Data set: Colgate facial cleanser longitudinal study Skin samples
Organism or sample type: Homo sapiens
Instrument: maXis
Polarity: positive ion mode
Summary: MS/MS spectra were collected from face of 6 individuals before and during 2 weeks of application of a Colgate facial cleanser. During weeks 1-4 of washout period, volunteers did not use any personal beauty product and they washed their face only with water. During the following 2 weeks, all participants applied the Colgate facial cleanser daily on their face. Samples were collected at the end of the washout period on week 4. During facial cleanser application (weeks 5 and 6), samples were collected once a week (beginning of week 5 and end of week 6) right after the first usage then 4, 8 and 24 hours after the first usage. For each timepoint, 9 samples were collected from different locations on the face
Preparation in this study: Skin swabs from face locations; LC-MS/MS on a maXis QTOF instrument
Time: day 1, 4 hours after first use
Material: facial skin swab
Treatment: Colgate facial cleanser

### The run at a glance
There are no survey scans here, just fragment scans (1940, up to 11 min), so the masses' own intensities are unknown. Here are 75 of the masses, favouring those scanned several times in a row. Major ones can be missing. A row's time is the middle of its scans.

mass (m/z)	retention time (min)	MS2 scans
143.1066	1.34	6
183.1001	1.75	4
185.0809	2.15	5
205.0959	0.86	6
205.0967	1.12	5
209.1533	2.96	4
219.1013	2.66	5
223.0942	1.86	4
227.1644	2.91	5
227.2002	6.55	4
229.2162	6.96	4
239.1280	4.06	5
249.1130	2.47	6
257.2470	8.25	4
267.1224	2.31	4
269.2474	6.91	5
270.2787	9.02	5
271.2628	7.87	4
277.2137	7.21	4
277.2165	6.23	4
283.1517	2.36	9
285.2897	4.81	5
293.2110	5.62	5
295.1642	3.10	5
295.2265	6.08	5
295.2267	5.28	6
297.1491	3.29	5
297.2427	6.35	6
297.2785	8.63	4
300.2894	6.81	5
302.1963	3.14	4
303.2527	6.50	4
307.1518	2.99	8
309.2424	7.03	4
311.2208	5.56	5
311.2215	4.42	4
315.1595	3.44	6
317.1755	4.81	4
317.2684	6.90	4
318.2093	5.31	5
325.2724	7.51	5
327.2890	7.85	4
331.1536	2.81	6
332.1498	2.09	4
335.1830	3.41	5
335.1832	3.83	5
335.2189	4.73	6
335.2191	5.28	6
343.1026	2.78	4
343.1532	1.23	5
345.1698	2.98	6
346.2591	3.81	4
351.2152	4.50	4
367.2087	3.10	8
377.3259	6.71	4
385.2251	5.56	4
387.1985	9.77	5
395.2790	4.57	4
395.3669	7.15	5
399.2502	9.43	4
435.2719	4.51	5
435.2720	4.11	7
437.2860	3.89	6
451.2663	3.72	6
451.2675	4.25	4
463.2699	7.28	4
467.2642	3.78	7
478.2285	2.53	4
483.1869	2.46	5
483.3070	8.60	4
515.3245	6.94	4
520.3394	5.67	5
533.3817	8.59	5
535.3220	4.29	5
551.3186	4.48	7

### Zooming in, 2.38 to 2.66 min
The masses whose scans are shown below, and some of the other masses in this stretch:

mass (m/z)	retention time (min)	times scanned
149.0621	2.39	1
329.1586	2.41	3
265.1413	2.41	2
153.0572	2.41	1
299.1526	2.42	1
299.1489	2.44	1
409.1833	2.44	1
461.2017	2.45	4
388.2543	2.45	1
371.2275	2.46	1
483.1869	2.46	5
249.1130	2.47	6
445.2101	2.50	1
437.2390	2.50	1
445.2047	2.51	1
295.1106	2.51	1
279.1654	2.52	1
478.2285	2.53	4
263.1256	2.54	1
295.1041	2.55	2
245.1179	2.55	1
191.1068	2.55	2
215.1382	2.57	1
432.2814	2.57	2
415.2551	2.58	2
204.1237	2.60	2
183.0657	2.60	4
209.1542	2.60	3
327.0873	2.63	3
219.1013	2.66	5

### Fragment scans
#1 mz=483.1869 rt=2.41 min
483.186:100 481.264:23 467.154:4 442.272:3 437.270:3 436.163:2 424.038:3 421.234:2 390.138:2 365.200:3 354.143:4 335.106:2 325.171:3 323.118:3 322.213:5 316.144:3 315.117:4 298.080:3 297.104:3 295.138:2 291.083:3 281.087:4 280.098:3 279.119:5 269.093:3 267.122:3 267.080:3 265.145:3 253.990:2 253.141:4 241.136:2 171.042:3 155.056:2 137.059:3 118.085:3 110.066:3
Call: Best ion formula, uncertain: C21H32NaO11+. This ion alone may not settle the call.

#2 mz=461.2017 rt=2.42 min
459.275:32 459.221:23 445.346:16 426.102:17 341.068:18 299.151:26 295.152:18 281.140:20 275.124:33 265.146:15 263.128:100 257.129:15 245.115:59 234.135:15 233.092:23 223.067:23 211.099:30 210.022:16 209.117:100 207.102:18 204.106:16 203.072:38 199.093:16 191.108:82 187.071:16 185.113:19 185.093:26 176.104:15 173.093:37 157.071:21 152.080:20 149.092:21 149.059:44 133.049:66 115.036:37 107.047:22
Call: The ion is C21H33O11+. A better scan would help confirm this. Much of the strong signal is not assigned to this ion.

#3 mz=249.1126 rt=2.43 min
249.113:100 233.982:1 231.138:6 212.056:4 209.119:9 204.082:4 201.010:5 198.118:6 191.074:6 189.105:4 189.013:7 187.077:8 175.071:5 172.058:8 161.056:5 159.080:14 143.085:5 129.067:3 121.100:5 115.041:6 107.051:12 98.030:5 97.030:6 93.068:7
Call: Best ion formula, uncertain: C14H17O4+. A better scan would help confirm this.

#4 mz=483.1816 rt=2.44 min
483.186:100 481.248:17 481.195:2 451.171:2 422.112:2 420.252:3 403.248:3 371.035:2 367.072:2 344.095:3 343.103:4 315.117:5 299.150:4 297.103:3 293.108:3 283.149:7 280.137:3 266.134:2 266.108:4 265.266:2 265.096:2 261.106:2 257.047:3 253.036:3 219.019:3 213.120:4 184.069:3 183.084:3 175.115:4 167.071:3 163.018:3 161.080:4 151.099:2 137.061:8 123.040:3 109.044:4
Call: The ion is C21H32NaO11+. This ion alone may not settle the call.

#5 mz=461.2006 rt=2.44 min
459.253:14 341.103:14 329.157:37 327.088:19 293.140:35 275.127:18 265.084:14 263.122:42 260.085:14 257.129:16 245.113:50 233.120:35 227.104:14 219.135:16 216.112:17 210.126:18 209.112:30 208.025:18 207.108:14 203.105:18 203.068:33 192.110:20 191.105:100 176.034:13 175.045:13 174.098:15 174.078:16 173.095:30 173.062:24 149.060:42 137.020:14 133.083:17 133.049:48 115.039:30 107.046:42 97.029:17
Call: C21H33O11+; most likely C21H32O11 as [M+H]+. No structure assigned. Much of the strong signal is not assigned to this ion.

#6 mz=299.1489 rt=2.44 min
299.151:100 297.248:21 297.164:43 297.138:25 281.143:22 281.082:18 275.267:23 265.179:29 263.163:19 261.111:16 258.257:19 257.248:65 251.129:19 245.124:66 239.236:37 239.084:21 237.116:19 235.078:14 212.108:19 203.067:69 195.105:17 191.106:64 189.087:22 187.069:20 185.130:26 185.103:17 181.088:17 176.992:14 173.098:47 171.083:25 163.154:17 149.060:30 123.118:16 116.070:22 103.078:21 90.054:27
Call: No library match. No confident formula. Neutral losses: C6H8O6 to 123.118. Fragments with one fitting formula: 123.118 C9H15+, 116.070 C5H10NO2+, 90.054 C3H8NO2+.

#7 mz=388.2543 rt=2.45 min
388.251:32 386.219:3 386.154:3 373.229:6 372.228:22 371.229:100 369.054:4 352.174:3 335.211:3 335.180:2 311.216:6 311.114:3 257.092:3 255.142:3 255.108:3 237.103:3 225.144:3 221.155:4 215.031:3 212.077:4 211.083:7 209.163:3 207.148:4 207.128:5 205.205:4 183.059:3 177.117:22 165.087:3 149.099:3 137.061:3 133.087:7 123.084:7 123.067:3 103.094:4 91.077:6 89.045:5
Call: [M+NH4]+ of C16H34O9, probably Octaethylene glycol, OCCOCCOCCOCCOCCOCCOCCOCCO. Class: Organooxygen compounds. A better scan would help confirm this.
Candidates for C16H34O9 [M+NH4]+, with the chance of each:
  Octaethylene glycol, OCCOCCOCCOCCOCCOCCOCCOCCO (85%)
  other (15%)
Fragment ions:
  211.083 C7H15O7+
  371.229 C16H35O9+ (loss of NH3)
  388.251 precursor

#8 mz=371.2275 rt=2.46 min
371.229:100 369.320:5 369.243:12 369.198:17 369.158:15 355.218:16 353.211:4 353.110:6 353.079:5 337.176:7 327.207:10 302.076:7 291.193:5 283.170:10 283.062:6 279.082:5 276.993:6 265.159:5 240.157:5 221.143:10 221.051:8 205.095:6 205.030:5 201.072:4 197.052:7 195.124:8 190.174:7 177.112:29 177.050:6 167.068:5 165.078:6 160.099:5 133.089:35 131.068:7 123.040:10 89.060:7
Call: Appears at about the same time as scan 7, and the two masses fit one molecule, C16H34O9, as [M+NH4]+ there and [M+H]+ here. That would make the ion C16H35O9+.

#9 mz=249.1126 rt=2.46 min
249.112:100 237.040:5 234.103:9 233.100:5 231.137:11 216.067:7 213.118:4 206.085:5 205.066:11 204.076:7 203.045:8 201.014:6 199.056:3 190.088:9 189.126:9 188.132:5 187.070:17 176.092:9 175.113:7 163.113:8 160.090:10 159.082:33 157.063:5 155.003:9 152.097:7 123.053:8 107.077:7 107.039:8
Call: The ion is C14H17O4+. A better scan would help confirm this.

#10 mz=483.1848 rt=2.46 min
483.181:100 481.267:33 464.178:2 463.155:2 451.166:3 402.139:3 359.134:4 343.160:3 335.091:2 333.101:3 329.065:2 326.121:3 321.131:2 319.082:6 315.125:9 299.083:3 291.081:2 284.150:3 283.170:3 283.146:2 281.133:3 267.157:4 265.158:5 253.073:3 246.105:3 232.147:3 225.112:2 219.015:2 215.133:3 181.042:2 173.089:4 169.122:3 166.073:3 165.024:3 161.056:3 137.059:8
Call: Appears at about the same time as scan 5, and together they fit one molecule, C21H32O11, as [M+H]+ there and [M+Na]+ here. So this ion is probably C21H32NaO11+.

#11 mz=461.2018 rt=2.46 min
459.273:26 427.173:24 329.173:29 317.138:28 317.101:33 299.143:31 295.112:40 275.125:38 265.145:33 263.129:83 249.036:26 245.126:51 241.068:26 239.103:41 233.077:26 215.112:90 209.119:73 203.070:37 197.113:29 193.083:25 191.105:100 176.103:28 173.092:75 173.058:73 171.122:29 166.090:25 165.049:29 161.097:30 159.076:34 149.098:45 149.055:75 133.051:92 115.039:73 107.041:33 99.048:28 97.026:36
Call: The ion is C21H33O11+. A better scan would help confirm this. Much of the strong signal is not assigned to this ion.

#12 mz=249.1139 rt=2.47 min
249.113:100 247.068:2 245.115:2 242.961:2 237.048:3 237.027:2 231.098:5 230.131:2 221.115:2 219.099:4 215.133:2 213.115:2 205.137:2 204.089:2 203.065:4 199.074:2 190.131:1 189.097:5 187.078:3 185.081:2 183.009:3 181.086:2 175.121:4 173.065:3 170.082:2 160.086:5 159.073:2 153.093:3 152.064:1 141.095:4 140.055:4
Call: Best ion formula, uncertain: C14H17O4+. A better scan would help confirm this.

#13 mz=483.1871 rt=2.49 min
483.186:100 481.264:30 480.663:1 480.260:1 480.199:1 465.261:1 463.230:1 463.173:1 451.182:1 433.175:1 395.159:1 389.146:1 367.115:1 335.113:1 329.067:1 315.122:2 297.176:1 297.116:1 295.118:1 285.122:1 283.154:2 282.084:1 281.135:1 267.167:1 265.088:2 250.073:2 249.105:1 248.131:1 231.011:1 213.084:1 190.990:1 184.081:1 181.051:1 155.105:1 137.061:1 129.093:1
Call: Appears at about the same time as scan 5, and the two masses fit one molecule, C21H32O11, as [M+H]+ there and [M+Na]+ here. The ion is then C21H32NaO11+.

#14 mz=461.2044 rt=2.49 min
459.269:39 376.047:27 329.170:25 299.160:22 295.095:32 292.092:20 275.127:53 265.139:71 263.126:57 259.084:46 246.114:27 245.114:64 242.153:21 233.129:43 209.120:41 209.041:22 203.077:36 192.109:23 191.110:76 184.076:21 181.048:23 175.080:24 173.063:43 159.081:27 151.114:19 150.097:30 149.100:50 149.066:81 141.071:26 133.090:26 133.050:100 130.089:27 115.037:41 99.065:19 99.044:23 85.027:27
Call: The ion is C21H33O11+. A better scan would help confirm this. Much of the strong signal is not assigned to this ion.

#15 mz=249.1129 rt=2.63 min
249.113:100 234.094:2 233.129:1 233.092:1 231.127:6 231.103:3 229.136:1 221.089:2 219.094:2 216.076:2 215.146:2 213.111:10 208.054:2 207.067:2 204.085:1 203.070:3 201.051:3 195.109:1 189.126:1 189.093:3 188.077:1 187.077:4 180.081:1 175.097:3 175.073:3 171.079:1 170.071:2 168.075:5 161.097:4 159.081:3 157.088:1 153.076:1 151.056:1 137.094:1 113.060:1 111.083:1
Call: Best ion formula, uncertain: C14H17O4+.

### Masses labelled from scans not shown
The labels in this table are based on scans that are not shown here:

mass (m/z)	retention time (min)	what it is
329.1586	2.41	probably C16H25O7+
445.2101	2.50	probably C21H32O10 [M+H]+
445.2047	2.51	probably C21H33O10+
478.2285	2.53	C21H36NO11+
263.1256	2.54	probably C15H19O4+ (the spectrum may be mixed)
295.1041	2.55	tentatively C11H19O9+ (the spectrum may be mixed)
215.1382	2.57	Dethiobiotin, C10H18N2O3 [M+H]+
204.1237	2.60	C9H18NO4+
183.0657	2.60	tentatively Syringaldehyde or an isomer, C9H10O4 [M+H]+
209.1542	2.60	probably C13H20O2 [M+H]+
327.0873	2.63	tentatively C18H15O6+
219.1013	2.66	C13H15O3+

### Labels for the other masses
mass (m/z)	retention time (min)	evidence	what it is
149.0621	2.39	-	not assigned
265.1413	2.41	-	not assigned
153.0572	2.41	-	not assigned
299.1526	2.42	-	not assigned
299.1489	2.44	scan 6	not assigned
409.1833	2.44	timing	probably [M+K]+ of the molecule that gives 388.2543 (likely Octaethylene glycol), usually a lab contaminant
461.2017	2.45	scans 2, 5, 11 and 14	probably C21H32O11 [M+H]+ (the spectrum may be mixed)
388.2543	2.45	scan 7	likely Octaethylene glycol, C16H34O9 [M+NH4]+, usually a lab contaminant
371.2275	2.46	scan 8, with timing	probably [M+H]+ of the molecule that gives 388.2543 (likely Octaethylene glycol), usually a lab contaminant
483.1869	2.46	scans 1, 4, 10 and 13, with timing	probably [M+Na]+ of the molecule that gives 461.2017 (C21H32O11)
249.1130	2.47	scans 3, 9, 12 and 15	tentatively C14H17O4+
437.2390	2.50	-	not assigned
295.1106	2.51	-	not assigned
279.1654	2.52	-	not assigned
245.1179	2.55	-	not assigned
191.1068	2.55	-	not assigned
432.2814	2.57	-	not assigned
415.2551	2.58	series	probably an ethoxylated polymer, one of a series 44.026 Da apart in neutral mass

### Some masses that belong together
- At 2.45 min, 2 masses probably come from one molecule, C21H32O11: 461.2017 [M+H]+ and 483.1869 [M+Na]+.
- At 2.45 min, 3 masses probably come from one molecule, likely Octaethylene glycol (C16H34O9), usually a lab contaminant: 388.2543 [M+NH4]+, 371.2275 [M+H]+ and 409.1833 [M+K]+.